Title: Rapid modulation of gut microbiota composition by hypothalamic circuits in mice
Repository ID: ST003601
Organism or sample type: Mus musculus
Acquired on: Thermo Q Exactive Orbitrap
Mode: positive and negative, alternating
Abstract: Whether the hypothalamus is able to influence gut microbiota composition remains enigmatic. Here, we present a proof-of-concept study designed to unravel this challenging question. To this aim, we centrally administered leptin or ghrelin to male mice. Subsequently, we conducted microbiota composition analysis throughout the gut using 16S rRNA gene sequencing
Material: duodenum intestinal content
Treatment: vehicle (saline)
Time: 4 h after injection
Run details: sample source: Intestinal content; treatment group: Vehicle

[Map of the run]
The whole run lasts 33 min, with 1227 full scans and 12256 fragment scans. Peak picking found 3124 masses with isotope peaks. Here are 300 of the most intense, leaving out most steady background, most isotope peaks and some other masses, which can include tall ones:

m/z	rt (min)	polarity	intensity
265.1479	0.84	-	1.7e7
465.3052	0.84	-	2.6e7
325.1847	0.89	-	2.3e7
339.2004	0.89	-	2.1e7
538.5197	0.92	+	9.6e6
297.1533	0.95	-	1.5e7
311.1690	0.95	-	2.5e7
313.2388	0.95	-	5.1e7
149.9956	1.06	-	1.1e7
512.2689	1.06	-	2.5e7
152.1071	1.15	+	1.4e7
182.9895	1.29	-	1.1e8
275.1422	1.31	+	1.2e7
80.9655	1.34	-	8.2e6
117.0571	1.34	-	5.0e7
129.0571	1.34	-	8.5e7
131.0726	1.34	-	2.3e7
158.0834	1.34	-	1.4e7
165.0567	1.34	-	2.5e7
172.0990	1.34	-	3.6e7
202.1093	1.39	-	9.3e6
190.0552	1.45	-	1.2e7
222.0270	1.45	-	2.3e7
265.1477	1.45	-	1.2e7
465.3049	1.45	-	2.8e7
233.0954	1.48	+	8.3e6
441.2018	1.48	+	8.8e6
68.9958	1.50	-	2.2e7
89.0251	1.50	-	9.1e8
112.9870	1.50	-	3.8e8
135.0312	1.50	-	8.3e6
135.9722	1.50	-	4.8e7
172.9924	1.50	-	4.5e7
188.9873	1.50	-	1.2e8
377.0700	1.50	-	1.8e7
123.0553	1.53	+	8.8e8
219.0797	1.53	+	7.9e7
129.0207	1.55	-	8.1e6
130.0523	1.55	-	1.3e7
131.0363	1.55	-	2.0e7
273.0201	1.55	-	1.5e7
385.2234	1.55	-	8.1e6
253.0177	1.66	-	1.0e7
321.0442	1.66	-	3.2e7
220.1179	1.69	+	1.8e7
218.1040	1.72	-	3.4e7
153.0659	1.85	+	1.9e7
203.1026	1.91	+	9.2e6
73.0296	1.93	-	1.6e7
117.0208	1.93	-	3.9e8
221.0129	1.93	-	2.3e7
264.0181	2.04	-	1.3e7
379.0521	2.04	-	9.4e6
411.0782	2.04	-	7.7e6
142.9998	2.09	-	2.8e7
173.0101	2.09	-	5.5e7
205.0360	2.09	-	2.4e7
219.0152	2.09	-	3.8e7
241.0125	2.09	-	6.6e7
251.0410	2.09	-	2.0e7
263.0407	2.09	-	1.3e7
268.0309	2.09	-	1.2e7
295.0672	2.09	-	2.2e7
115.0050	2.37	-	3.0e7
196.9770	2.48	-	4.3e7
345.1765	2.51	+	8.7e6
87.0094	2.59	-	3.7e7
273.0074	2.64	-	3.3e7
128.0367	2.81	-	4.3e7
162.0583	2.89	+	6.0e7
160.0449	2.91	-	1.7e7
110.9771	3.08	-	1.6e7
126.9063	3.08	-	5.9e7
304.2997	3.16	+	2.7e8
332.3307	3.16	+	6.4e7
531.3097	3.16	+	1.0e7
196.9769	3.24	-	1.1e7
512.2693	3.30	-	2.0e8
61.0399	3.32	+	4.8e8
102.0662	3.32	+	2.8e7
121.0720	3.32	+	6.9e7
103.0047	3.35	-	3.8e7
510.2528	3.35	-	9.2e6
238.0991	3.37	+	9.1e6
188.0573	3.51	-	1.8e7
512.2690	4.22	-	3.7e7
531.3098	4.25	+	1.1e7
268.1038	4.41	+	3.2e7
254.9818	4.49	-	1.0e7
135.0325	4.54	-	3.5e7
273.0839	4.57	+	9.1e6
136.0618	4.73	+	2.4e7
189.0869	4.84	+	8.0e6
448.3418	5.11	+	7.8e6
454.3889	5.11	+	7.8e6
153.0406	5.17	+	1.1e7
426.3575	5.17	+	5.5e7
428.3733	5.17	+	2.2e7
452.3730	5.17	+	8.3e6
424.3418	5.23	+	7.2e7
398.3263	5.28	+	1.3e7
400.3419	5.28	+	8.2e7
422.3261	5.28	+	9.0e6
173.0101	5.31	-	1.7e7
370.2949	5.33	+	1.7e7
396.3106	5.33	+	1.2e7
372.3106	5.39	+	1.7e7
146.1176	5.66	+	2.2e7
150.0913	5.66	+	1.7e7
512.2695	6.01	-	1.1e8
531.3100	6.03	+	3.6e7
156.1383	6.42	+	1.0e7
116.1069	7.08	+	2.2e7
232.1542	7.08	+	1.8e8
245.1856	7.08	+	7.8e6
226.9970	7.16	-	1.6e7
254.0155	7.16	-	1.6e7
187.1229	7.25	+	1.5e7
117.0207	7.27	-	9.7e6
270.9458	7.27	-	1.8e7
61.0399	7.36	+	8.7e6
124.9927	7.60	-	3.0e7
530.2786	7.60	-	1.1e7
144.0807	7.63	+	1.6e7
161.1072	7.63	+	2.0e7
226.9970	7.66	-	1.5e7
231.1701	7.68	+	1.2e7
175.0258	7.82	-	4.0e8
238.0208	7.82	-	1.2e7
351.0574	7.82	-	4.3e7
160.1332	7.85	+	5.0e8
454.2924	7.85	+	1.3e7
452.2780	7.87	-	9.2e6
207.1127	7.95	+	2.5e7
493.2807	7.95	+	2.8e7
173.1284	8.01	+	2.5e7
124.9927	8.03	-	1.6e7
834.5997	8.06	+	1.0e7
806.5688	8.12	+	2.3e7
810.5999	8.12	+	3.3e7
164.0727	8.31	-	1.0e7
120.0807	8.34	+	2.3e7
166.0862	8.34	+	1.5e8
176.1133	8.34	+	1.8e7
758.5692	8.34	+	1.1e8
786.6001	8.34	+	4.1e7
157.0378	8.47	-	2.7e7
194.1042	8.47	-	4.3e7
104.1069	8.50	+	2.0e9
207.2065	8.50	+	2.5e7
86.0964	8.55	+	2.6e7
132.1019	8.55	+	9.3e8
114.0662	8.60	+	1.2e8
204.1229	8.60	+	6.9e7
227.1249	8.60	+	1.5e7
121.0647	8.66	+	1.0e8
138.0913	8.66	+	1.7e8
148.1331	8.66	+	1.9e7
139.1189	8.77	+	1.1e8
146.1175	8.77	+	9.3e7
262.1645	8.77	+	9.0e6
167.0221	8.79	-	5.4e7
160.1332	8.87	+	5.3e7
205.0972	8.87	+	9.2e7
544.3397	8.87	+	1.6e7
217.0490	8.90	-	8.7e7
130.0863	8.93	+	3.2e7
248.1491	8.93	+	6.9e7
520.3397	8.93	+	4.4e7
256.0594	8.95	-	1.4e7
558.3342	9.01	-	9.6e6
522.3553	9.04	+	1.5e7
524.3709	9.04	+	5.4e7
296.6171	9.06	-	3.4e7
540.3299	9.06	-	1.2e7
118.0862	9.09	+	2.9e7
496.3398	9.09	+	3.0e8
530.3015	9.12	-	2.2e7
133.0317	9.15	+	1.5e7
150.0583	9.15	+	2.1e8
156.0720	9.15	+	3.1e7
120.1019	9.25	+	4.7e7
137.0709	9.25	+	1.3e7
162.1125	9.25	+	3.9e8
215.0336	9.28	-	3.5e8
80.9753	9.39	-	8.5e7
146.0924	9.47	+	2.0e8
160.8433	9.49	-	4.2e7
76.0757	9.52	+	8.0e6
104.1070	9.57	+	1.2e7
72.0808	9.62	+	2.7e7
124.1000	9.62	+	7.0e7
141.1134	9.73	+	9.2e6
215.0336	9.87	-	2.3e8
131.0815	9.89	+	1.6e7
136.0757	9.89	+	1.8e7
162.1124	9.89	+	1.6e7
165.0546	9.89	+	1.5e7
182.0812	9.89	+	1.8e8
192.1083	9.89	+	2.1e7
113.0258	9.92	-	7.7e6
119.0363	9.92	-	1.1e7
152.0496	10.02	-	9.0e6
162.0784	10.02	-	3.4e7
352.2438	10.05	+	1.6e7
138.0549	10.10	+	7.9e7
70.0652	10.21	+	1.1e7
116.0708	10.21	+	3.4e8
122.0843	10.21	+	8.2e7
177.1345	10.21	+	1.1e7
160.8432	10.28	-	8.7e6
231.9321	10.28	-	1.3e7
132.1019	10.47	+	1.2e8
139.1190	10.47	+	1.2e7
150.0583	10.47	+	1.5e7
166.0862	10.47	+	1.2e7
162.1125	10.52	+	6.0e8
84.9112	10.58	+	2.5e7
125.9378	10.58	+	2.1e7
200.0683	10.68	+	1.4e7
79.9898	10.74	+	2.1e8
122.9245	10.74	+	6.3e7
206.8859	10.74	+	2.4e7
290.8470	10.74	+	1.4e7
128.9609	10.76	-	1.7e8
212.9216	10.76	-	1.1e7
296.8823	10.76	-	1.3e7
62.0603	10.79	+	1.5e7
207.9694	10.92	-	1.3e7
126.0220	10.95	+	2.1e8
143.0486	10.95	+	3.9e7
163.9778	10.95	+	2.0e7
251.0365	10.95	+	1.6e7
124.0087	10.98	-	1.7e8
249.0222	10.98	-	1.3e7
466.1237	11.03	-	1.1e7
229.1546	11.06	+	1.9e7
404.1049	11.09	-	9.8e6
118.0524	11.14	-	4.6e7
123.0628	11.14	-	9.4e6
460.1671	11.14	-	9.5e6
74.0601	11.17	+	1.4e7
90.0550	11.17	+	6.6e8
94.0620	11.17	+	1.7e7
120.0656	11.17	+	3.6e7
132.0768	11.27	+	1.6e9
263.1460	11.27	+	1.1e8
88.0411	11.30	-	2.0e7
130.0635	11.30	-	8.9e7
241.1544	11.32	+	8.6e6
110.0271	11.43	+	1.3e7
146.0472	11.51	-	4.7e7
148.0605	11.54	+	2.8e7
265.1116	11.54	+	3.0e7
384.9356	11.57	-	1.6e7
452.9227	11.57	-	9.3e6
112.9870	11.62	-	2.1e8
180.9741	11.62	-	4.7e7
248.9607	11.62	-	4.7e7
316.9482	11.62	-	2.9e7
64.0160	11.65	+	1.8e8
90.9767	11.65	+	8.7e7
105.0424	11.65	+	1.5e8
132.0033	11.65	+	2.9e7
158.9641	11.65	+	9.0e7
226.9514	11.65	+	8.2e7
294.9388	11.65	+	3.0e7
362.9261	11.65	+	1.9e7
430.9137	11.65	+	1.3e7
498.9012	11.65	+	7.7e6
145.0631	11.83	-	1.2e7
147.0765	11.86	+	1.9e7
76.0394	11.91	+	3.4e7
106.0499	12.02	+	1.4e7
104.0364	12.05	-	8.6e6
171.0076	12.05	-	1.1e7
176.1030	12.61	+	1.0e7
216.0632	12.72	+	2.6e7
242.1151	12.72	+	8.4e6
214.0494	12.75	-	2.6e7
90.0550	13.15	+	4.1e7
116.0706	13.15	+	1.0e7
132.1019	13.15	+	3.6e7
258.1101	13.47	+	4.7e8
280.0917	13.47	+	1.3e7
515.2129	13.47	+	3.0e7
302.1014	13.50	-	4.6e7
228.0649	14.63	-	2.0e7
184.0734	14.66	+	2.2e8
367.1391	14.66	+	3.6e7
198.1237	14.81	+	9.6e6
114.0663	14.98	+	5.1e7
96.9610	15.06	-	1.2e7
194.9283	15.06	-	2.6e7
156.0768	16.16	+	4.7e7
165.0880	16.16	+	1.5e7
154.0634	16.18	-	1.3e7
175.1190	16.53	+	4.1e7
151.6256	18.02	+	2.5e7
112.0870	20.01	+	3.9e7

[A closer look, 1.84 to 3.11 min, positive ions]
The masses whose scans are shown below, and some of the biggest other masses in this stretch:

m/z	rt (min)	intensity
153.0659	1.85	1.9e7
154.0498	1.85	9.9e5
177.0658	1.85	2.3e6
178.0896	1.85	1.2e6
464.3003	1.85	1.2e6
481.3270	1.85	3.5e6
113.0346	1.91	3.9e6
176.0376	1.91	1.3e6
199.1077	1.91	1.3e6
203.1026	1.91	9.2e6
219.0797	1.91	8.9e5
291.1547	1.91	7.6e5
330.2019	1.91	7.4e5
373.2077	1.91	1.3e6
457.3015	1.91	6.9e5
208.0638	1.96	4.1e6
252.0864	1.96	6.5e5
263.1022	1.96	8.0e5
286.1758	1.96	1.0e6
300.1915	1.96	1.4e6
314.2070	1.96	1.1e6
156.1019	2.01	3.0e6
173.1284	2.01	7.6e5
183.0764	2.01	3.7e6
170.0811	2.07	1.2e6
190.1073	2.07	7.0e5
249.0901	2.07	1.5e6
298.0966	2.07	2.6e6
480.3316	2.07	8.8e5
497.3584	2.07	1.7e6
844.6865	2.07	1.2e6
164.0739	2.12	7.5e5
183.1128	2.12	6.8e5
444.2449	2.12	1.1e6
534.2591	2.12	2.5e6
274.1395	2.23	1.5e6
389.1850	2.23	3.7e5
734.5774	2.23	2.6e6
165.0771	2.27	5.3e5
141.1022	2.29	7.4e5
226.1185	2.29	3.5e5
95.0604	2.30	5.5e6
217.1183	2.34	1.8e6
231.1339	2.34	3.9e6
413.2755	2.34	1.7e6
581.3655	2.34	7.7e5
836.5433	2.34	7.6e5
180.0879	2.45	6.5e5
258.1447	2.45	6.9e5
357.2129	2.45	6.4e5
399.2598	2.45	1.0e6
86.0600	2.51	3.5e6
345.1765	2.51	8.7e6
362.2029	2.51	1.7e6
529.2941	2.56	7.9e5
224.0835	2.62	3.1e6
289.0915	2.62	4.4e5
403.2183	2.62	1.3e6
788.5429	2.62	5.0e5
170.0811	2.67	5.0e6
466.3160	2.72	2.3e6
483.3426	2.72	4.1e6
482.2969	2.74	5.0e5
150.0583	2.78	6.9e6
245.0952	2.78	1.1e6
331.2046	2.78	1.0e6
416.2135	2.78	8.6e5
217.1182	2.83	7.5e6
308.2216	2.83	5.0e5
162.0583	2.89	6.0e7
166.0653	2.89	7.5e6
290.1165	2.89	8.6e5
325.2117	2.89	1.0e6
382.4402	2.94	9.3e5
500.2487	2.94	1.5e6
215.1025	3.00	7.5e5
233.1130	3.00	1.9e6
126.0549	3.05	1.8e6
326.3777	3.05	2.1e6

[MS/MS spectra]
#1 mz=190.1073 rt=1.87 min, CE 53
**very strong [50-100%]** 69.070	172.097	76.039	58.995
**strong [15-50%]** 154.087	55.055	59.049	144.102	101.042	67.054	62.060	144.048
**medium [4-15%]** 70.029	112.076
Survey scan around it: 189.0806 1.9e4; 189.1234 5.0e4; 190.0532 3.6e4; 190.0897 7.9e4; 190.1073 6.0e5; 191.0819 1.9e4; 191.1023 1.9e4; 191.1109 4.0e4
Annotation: Ion formula C8H16NO4+; adduct and structure open.
Annotated peaks:
55.055 C4H7+
59.049 C3H7O+
62.060 C2H8NO+
67.054 C5H7+
69.070 C5H9+
70.029 C3H4NO+
76.039 C2H6NO2+
112.076 C6H10NO+ (loss of C2H6O3)
144.102 C7H14NO2+ (loss of CH2O2)
154.087 C8H12NO2+ (loss of 2 H2O)
172.097 C8H14NO3+ (loss of H2O)

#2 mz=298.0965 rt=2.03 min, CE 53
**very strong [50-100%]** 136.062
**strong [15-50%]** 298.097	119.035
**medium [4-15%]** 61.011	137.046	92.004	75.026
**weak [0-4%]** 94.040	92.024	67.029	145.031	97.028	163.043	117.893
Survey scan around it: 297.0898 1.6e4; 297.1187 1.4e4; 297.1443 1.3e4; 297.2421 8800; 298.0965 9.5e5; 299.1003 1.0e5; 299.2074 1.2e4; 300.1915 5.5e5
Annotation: Neutral formula C11H15N5O3S ([M+H]+); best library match 5'-methylthioadenosine, SMILES CSCC1OC(n2cnc3c(N)ncnc32)C(O)C1O. Class: Nucleosides, nucleotides, and analogues > 5-deoxyribonucleosides.
Annotated peaks:
61.011 C2H5S+
75.026 C3H7S+
94.040 C4H4N3+
97.028 C5H5O2+
119.035 C5H3N4+
136.062 C5H6N5+ protonated adenine
137.046 C5H5N4O+
298.097 C11H16N5O3S+ precursor

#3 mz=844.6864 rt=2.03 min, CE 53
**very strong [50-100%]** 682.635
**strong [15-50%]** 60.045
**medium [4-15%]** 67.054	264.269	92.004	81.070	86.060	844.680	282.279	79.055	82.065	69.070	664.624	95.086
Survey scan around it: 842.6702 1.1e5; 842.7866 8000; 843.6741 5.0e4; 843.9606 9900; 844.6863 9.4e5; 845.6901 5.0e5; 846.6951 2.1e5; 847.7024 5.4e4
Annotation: Ion formula C48H94NO10+; adduct and structure open.
Annotated peaks:
60.045 C2H6NO+
67.054 C5H7+
69.070 C5H9+
79.055 C6H7+
81.070 C6H9+
82.065 C5H8N+
86.060 C4H8NO+
95.086 C7H11+
264.269 C18H34N+
282.279 C18H36NO+
664.624 C42H82NO4+
682.635 C42H84NO5+
844.680 C48H94NO10+ precursor

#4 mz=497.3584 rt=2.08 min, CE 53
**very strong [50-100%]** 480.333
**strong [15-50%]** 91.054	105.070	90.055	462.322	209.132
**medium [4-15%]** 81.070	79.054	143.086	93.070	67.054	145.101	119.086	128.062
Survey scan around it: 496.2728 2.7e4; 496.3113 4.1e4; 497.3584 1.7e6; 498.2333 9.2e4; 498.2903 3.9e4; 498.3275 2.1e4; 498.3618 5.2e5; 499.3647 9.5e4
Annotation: C27H49N2O6+; most likely C27H45NO6 as [M+NH4]+. No structure assigned. Class: Steroids and steroid derivatives.
Annotated peaks:
67.054 C5H7+
79.054 C6H7+
81.070 C6H9+
90.055 C3H8NO2+
91.054 C7H7+
93.070 C7H9+
105.070 C8H9+
119.086 C9H11+
128.062 C10H8+•
143.086 C11H11+
145.101 C11H13+
209.132 C16H17+
462.322 C27H44NO5+ (loss of H2O + NH3)
480.333 C27H46NO6+ (loss of NH3)

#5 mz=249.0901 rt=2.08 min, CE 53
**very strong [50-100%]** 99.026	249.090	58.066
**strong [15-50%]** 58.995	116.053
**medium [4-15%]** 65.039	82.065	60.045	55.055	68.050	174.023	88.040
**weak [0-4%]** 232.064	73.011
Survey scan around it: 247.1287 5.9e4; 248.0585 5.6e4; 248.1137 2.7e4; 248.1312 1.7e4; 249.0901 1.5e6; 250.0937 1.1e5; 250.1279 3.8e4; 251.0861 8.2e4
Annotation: C9H17N2O4S+; most likely C9H16N2O4S as [M+H]+. No structure assigned. Class: Carboxylic acids and derivatives.
Annotated peaks:
55.055 C4H7+
58.066 C3H8N+
58.995 C2H3S+
60.045 C2H6NO+
65.039 C5H5+
68.050 C4H6N+
82.065 C5H8N+
88.040 C3H6NO2+
99.026 C5H7S+
116.053 C5H10NS+
174.023 C6H8NO3S+ (loss of C3H9NO)
249.090 C9H17N2O4S+ precursor
Ranked candidates for C9H16N2O4S [M+H]+:
CC1(C)NC(C(=O)NC(CO)C(=O)O)CS1 (in silico) 19%
none of these 81%

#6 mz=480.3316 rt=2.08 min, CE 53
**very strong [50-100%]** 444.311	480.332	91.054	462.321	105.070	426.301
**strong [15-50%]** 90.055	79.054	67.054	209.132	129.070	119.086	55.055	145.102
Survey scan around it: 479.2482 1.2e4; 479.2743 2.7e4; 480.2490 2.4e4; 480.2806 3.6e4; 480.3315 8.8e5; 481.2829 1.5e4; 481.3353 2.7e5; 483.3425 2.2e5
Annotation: Elutes with scan 4, and the two masses fit one molecule, C27H45NO6, as [M+NH4]+ there and [M+H]+ here. The ion is then C27H46NO6+.
Annotated peaks:
55.055 C4H7+
67.054 C5H7+
79.054 C6H7+
90.055 C3H8NO2+
91.054 C7H7+
105.070 C8H9+
119.086 C9H11+
129.070 C10H9+
145.102 C11H13+
209.132 C16H17+
426.301 C27H40NO3+ (loss of 3 H2O)
444.311 C27H42NO4+ (loss of 2 H2O)
462.321 C27H44NO5+ (loss of H2O)
480.332 C27H46NO6+ precursor

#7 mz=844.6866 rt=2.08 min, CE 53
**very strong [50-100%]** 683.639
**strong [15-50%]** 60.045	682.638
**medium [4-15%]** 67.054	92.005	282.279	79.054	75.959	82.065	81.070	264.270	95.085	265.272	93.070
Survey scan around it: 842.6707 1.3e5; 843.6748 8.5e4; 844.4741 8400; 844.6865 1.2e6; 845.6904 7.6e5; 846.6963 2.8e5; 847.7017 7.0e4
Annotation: Ion formula probably C48H94NO10+.

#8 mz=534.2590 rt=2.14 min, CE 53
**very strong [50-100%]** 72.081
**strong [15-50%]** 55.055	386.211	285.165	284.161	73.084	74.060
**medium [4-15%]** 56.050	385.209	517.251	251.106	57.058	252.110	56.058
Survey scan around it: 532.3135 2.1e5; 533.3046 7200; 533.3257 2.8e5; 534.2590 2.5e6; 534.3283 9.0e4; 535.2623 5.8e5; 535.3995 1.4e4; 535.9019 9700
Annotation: Ion formula probably C22H40N5O8S+.
Annotated peaks:
55.055 C4H7+
56.050 C3H6N+
72.081 C4H10N+
74.060 C3H8NO+
284.161 C13H22N3O4+
385.209 C17H29N4O6+
386.211 C18H32N3O4S+

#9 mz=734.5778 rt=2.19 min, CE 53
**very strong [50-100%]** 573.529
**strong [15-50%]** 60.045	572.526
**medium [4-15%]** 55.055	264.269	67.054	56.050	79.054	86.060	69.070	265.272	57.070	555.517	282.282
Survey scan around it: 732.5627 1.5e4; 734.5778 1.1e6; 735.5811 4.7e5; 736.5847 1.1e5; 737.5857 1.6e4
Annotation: Ion formula probably C40H80NO10+.

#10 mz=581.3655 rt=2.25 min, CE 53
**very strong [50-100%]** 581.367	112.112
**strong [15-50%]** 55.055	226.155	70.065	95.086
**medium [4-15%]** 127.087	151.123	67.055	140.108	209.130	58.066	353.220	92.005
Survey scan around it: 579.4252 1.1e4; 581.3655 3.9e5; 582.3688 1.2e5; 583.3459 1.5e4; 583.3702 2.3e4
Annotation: Low-mass fragments fit 151.123 C9H15N2+, 112.112 C7H14N+, 95.086 C7H11+, 70.065 C4H8N+, 67.055 C5H7+, 58.066 C3H8N+, 55.055 C4H7+. Commonly read as 70.065 (proline immonium), though other structures fit.

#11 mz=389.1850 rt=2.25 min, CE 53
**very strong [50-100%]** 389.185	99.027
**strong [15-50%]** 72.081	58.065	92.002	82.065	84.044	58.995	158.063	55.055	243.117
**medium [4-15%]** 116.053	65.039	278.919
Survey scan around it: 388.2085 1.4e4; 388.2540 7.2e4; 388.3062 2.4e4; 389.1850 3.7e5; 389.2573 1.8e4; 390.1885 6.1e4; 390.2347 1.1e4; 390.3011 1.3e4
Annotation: Candidate ion formulas, none certain: C16H29N4O5S+, score 0.52. The first would be C16H28N4O5S as [M+H]+. Assuming C16H29N4O5S+: assigned product ions: 243.117 C11H19N2O2S+, 158.063 C7H12NOS+, 116.053 C5H10NS+, 99.027 C5H7S+, 84.044 C4H6NO+, 82.065 C5H8N+, 72.081 C4H10N+, 65.039 C5H5+, 58.995 C2H3S+, 58.065 C3H8N+, 55.055 C4H7+.

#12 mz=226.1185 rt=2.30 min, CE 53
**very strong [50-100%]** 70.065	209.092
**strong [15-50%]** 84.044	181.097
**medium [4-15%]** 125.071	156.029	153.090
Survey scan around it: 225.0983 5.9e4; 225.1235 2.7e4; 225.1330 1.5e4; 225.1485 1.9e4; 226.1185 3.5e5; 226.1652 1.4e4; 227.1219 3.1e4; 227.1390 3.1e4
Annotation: C10H16N3O3+; most likely C10H15N3O3 as [M+H]+. No structure assigned.
Annotated peaks:
70.065 C4H8N+
84.044 C4H6NO+
125.071 C6H9N2O+
181.097 C9H13N2O2+ (loss of CH3NO)
209.092 C10H13N2O3+ (loss of NH3)
Ranked candidates for C10H15N3O3 [M+H]+:
NC(=O)CCC1NC(=O)C2CCCN2C1=O (in silico) 20%
NC(=O)C1CCC(=O)N2CCCC2C(=O)N1 4%
NC(=O)C1CCCN1C(=O)C1CCC(=O)N1 3%
none of these 73%

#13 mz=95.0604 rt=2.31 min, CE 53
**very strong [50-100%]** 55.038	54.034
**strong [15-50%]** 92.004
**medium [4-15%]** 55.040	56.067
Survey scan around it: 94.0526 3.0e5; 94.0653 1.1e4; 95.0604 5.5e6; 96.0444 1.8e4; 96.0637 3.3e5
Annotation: Ion formula C5H7N2+; adduct and structure open. Some main peaks are unassigned, so the spectrum may be mixed.

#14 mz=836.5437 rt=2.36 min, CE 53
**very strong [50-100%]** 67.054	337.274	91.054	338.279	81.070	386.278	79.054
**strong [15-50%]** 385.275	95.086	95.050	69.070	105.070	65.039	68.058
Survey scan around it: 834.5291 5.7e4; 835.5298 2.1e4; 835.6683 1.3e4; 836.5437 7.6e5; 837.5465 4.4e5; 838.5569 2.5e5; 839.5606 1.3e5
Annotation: Ion formula probably C46H79NO10P+.
Annotated peaks:
65.039 C5H5+
67.054 C5H7+
69.070 C5H9+
79.054 C6H7+
81.070 C6H9+
91.054 C7H7+
95.050 C6H7O+
95.086 C7H11+
105.070 C8H9+
337.274 C21H37O3+
385.275 C25H37O3+

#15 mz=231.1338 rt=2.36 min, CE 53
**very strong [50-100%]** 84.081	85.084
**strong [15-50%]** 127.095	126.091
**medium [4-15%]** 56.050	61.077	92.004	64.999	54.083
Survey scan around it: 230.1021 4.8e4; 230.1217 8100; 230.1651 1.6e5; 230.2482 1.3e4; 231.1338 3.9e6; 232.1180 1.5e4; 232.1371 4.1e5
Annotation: Likely N,N'-Diacetyl-lysine, CC(=O)NCCCCC(NC(C)=O)C(=O)O (C10H18N2O4, [M+H]+).
Annotated peaks:
56.050 C3H6N+
61.077 C2H9N2+
84.081 C5H10N+
126.091 C7H12NO+
Ranked candidates for C10H18N2O4 [M+H]+:
N,N'-Diacetyl-lysine, CC(=O)NCCCCC(NC(C)=O)C(=O)O 74%
none of these 26%

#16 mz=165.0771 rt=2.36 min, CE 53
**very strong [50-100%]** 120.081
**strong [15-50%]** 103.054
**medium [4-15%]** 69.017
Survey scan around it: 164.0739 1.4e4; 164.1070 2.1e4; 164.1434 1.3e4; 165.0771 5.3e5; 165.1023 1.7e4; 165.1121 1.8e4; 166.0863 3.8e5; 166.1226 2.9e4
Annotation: Ion formula C7H9N4O+; adduct and structure open. This scan alone may not settle the call. Some main peaks are unassigned, so the spectrum may be mixed.

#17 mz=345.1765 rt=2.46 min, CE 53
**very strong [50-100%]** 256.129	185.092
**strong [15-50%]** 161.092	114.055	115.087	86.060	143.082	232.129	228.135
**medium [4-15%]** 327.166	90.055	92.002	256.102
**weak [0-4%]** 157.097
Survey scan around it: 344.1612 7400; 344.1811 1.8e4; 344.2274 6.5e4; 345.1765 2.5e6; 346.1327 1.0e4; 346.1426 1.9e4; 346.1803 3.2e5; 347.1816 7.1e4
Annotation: Ion formula C14H25N4O6+; adduct and structure open. Class: Polypeptides.
Annotated peaks:
86.060 C4H8NO+
90.055 C3H8NO2+
114.055 C5H8NO2+
115.087 C5H11N2O+
143.082 C6H11N2O2+
161.092 C6H13N2O3+
185.092 C8H13N2O3+
228.135 C10H18N3O3+
232.129 C9H18N3O4+
256.129 C11H18N3O4+ (loss of C3H7NO2)
327.166 C14H23N4O5+ (loss of H2O)

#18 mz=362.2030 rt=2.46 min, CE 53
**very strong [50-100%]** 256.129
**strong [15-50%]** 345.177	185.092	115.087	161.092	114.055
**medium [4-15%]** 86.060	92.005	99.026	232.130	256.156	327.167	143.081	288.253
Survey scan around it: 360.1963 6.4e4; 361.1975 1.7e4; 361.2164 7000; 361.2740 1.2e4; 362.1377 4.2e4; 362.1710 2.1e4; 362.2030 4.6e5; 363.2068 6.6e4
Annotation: Tentatively CC(=O)NC(C)C(=O)NC(C)C(=O)NC(C)C(=O)NC(C)C(=O)O or a related isomer (C14H24N4O6, [M+NH4]+). Class: Polypeptides.
Annotated peaks:
86.060 C4H8NO+
114.055 C5H8NO2+
115.087 C5H11N2O+
143.081 C6H11N2O2+
161.092 C6H13N2O3+
185.092 C8H13N2O3+
232.130 C9H18N3O4+
256.129 C11H18N3O4+
327.167 C14H23N4O5+ (loss of H2O + NH3)
345.177 C14H25N4O6+ (loss of NH3)

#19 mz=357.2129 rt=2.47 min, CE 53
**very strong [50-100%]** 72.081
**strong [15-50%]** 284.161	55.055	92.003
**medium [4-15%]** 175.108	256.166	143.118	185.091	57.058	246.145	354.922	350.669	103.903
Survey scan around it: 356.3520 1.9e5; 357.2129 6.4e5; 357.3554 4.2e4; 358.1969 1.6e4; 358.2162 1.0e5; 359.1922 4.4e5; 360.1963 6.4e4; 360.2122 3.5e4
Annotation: Candidate ion formulas, none certain: C16H29N4O5+, score 0.77. The first would be C16H28N4O5 as [M+H]+. Assuming C16H29N4O5+: assigned ions: 284.161 C13H22N3O4+, 256.166 C12H22N3O3+, 246.145 C10H20N3O4+, 185.091 C8H13N2O3+, 175.108 C7H15N2O3+, 143.118 C7H15N2O+, 72.081 C4H10N+, 55.055 C4H7+.

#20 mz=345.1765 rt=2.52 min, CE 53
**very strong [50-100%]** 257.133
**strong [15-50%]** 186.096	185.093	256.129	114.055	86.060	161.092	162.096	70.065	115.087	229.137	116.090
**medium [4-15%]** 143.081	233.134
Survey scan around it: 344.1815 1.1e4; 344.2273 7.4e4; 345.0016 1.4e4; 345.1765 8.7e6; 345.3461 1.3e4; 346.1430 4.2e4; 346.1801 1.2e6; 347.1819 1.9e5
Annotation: Appears at about the same time as scan 18, and together they fit one molecule, C14H24N4O6, as [M+NH4]+ there and [M+H]+ here. So this ion is probably C14H25N4O6+.

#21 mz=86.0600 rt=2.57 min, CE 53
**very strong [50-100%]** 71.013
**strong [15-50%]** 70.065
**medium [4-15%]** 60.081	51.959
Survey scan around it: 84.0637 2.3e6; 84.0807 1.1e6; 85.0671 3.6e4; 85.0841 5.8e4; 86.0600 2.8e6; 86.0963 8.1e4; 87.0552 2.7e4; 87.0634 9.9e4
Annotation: Ion formula probably C4H8NO+. Some main peaks are unassigned, so the spectrum may be mixed.

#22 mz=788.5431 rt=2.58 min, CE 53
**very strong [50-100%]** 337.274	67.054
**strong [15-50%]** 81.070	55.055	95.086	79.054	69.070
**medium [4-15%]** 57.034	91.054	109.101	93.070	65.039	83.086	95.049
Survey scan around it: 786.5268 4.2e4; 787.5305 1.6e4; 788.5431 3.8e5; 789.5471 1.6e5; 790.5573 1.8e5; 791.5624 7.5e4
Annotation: Ion formula C42H79NO10P+; adduct and structure open.
Annotated peaks:
55.055 C4H7+
57.034 C3H5O+
65.039 C5H5+
67.054 C5H7+
69.070 C5H9+
79.054 C6H7+
81.070 C6H9+
83.086 C6H11+
91.054 C7H7+
93.070 C7H9+
95.049 C6H7O+
95.086 C7H11+
109.101 C8H13+
337.274 C21H37O3+

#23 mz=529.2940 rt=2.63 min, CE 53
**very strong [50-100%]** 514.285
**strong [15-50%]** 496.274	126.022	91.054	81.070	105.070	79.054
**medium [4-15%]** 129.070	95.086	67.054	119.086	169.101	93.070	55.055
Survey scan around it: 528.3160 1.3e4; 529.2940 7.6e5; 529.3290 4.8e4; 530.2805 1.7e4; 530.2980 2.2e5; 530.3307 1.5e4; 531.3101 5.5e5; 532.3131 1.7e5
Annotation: Candidate ion formulas, none certain: C26H45N2O7S+, score 0.79. The first would be C26H41NO7S as [M+NH4]+. Assuming C26H45N2O7S+: fragments: 169.101 C13H13+, 129.070 C10H9+, 126.022 C2H8NO3S+, 119.086 C9H11+, 105.070 C8H9+, 95.086 C7H11+, 93.070 C7H9+, 91.054 C7H7+, 81.070 C6H9+, 79.054 C6H7+, 67.054 C5H7+, 55.055 C4H7+.

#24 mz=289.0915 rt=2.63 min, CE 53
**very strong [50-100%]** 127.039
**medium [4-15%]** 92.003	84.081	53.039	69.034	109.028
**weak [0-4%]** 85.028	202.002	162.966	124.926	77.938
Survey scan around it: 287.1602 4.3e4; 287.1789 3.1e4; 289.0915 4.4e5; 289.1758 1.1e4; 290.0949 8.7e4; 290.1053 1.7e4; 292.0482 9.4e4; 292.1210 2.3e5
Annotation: Ion formula C12H17O8+; adduct and structure open.
Annotated peaks:
53.039 C4H5+
69.034 C4H5O+
109.028 C6H5O2+
127.039 C6H7O3+

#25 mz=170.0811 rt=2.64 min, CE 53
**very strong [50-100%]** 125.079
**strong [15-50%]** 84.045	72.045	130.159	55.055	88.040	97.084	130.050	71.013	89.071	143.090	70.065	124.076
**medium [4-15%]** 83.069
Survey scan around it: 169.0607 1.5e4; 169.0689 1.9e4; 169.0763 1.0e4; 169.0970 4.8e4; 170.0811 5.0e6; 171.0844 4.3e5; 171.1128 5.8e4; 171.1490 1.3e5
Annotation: Ion formula C8H12NO3+; adduct and structure open. Some main peaks are unassigned, so the spectrum may be mixed.

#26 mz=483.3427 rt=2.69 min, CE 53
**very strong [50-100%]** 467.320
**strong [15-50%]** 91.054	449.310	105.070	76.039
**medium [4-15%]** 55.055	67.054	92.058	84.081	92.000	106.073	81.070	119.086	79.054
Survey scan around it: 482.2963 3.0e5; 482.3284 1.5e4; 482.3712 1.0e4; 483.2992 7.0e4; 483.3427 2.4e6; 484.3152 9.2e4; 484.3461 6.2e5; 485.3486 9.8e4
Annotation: Ion formula probably C26H47N2O6+.
Annotated peaks:
55.055 C4H7+
67.054 C5H7+
76.039 C2H6NO2+
79.054 C6H7+
81.070 C6H9+
84.081 C5H10N+
91.054 C7H7+
92.000 C4N2O+•
105.070 C8H9+
119.086 C9H11+

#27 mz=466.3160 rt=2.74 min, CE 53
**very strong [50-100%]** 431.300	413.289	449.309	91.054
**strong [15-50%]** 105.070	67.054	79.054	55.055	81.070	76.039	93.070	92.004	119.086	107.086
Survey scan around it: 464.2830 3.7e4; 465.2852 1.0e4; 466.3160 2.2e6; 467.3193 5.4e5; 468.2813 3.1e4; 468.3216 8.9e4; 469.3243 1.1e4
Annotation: Ion formula C26H44NO6+; adduct and structure open.
Annotated peaks:
55.055 C4H7+
67.054 C5H7+
76.039 C2H6NO2+
79.054 C6H7+
81.070 C6H9+
91.054 C7H7+
93.070 C7H9+
105.070 C8H9+
107.086 C8H11+
119.086 C9H11+
413.289 C23H41O6+ (loss of C3H3N)

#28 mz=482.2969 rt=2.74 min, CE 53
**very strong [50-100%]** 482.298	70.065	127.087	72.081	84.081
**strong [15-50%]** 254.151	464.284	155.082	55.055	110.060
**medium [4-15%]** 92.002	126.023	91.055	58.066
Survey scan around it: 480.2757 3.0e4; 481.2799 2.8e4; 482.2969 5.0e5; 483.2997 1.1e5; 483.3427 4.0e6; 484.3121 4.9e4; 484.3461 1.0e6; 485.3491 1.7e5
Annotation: Candidate ion formulas, none certain: C23H40N5O6+, score 0.20. Low-mass fragments fit 155.082 C7H11N2O2+, 127.087 C6H11N2O+, 110.060 C6H8NO+, 91.055 C7H7+, 84.081 C5H10N+, 72.081 C4H10N+, 70.065 C4H8N+, 58.066 C3H8N+, 55.055 C4H7+. Commonly read as 91.055 (benzyl or tropylium), 84.081 (lysine or pipecolate immonium), 70.065 (proline immonium), though other structures fit.

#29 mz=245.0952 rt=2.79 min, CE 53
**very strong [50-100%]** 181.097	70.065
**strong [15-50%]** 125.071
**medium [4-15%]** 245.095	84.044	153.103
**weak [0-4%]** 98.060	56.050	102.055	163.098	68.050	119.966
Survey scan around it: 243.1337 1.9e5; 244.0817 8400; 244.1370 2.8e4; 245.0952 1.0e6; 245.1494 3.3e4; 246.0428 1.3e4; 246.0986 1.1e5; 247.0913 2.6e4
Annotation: Tentatively Cyclo(L-Pro-OMet), C[S+]([O-])CCC1NC(=O)C2CCCN2C1=O or a related isomer (C10H16N2O3S, [M+H]+). Class: Carboxylic acids and derivatives.
Annotated peaks:
70.065 C4H8N+
84.044 C4H6NO+
125.071 C6H9N2O+
153.103 C8H13N2O+ (loss of C2H4O2S)
181.097 C9H13N2O2+ (loss of CH4OS)
245.095 C10H17N2O3S+ precursor

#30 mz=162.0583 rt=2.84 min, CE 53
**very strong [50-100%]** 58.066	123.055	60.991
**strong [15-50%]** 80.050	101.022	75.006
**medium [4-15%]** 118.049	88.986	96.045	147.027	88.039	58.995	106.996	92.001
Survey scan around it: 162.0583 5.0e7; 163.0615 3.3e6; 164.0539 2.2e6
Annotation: Ion formula probably C6H12NO2S+. Some main peaks are unassigned, so the spectrum may be mixed.

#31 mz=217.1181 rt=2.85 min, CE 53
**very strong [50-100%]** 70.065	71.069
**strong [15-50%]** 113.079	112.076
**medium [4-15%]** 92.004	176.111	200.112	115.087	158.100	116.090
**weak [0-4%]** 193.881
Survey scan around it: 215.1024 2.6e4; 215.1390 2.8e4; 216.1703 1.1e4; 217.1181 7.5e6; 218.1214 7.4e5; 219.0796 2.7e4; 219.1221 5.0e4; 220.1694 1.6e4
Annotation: Tentatively 2,5-Bis(acetylamino)pentanoic acid, CC(=O)NCCCC(NC(C)=O)C(=O)O or a related isomer (C9H16N2O4, [M+H]+). Class: Carboxylic acids and derivatives.
Annotated peaks:
70.065 C4H8N+
112.076 C6H10NO+
115.087 C5H11N2O+
Ranked candidates for C9H16N2O4 [M+H]+:
2,5-Bis(acetylamino)pentanoic acid, CC(=O)NCCCC(NC(C)=O)C(=O)O 44%
none of these 56%

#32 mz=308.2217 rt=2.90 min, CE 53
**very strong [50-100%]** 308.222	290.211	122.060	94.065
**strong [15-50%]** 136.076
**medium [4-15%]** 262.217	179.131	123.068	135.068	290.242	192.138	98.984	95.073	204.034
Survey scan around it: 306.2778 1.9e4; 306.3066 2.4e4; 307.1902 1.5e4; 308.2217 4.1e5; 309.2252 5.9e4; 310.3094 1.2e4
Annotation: C18H30NO3+; most likely C18H29NO3 as [M+H]+. No structure assigned. Class: Pyridines and derivatives.
Annotated peaks:
94.065 C6H8N+
122.060 C7H8NO+
123.068 C7H9NO+•
135.068 C8H9NO+•
136.076 C8H10NO+
179.131 C11H17NO+•
192.138 C12H18NO+
262.217 C17H28NO+ (loss of CH2O2)
290.211 C18H28NO2+ (loss of H2O)
308.222 C18H30NO3+ precursor
Ranked candidates for C18H29NO3 [M+H]+:
1-hydroxy-12-(5-hydroxy-6-methylpyridin-2-yl)dodecan-6-one, Cc1nc(CCCCCCC(=O)CCCCCO)ccc1O 25%
Cc1ccc(O)c(CCCCCCCCCCCC(=O)O)n1 (in silico) 5%
none of these 70%

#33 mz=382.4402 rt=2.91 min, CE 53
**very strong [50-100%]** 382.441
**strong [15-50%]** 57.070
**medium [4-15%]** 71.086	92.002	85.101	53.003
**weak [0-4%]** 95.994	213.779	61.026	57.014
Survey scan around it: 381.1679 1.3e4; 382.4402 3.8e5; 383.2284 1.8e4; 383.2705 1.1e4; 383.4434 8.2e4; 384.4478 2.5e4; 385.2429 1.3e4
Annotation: Low-mass fragments fit 85.101 C6H13+, 71.086 C5H11+, 57.070 C4H9+.

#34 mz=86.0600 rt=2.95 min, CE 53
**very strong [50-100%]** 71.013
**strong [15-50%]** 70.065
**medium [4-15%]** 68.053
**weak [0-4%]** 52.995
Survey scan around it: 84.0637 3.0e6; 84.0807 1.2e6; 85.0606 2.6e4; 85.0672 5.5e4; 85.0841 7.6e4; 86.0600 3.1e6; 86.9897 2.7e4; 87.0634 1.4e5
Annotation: Ion formula probably C4H8NO+. This scan alone may not settle the call. Some main peaks are unassigned, so the spectrum may be mixed.

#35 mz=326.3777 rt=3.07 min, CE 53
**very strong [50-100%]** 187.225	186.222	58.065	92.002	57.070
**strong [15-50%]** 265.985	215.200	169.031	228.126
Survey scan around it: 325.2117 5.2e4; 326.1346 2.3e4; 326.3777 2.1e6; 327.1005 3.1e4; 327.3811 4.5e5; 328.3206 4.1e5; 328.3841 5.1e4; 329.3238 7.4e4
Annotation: Ion formula C22H48N+; adduct and structure open. Some main peaks are unassigned, so the spectrum may be mixed.

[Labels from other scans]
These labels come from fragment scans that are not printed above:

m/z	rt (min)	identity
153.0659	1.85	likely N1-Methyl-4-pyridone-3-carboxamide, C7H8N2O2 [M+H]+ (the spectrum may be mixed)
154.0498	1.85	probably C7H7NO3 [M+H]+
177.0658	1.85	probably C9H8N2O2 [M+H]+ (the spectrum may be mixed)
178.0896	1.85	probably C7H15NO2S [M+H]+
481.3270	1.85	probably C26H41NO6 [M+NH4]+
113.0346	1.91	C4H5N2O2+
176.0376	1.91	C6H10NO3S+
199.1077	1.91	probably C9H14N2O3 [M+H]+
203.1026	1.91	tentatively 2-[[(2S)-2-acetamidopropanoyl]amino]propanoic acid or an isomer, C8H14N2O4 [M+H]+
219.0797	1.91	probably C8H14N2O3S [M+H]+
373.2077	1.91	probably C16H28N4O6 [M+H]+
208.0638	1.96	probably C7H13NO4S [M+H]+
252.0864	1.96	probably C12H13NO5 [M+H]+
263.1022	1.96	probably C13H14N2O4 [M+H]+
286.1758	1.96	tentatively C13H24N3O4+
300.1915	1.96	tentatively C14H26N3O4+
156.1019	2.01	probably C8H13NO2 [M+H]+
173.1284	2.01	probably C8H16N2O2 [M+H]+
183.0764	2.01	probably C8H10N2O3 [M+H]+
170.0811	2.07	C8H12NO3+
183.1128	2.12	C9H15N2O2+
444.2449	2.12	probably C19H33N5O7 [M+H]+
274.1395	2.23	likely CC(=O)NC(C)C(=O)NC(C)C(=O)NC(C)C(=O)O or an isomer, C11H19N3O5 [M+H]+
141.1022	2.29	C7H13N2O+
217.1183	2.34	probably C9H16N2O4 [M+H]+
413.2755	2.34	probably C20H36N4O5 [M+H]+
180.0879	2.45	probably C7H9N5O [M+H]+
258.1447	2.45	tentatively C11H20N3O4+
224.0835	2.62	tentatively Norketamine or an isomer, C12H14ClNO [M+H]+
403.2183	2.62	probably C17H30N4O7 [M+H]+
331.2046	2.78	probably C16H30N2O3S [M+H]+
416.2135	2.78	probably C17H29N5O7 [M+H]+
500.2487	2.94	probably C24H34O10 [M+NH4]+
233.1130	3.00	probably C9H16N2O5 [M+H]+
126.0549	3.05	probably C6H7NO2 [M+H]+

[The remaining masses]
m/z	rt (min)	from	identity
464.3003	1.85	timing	probably [M+H]+ of the molecule that gives 481.3270 (C26H41NO6)
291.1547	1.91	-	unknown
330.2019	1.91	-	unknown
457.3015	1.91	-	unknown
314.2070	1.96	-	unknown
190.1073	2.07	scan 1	C8H16NO4+
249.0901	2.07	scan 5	probably C9H16N2O4S [M+H]+
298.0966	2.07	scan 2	putatively 5'-methylthioadenosine, C11H15N5O3S [M+H]+
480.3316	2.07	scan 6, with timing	probably [M+H]+ of the molecule that gives 497.3584 (C27H45NO6)
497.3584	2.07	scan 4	probably C27H45NO6 [M+NH4]+
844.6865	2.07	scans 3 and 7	C48H94NO10+
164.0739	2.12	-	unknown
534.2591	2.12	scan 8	tentatively C22H40N5O8S+
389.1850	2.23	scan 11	unknown
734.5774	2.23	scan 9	tentatively C40H80NO10+
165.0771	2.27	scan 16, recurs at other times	probably C7H9N4O+ (the spectrum may be mixed) (perhaps background, or a peak's tail)
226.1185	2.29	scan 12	probably C10H15N3O3 [M+H]+
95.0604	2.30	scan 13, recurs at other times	probably C5H7N2+ (the spectrum may be mixed) (perhaps background, or a peak's tail)
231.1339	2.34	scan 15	likely N,N'-Diacetyl-lysine, C10H18N2O4 [M+H]+
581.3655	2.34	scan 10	unknown
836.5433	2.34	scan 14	tentatively C46H79NO10P+
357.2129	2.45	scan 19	unknown
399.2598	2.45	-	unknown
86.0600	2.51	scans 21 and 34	tentatively C4H8NO+ (the spectrum may be mixed)
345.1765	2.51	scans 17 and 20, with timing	probably [M+H]+ of the molecule that gives 362.2029 (C14H24N4O6)
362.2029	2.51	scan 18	tentatively CC(=O)NC(C)C(=O)NC(C)C(=O)NC(C)C(=O)NC(C)C(=O)O or an isomer, C14H24N4O6 [M+NH4]+
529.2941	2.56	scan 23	unknown
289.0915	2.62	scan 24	C12H17O8+
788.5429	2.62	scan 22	C42H79NO10P+
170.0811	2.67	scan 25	probably C8H12NO3+ (the spectrum may be mixed)
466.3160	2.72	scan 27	C26H44NO6+
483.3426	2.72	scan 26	tentatively C26H47N2O6+
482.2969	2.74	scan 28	unknown
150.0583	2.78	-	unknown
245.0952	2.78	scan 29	tentatively Cyclo(L-Pro-OMet) or an isomer, C10H16N2O3S [M+H]+
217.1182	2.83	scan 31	tentatively 2,5-Bis(acetylamino)pentanoic acid or an isomer, C9H16N2O4 [M+H]+
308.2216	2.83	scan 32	probably C18H29NO3 [M+H]+
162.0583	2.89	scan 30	tentatively C6H12NO2S+ (the spectrum may be mixed)
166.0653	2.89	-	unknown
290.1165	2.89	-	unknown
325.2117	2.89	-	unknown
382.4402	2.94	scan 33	unknown
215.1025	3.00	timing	probably [M+H-H2O]+ of the molecule that gives 233.1130 (C9H16N2O5)
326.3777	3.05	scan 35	probably C22H48N+ (the spectrum may be mixed)

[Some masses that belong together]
- At 1.85 min, 2 masses probably come from one molecule, C26H41NO6: 481.3270 [M+NH4]+ and 464.3003 [M+H]+.
- At 2.07 min, 2 masses probably come from one molecule, C27H45NO6: 497.3584 [M+NH4]+ and 480.3316 [M+H]+.
- At 2.51 min, 2 masses probably come from one molecule, tentatively CC(=O)NC(C)C(=O)NC(C)C(=O)NC(C)C(=O)NC(C)C(=O)O or an isomer (C14H24N4O6): 362.2029 [M+NH4]+ and 345.1765 [M+H]+.
- At 3.00 min, 2 masses probably come from one molecule, C9H16N2O5: 233.1130 [M+H]+ and 215.1025 [M+H-H2O]+.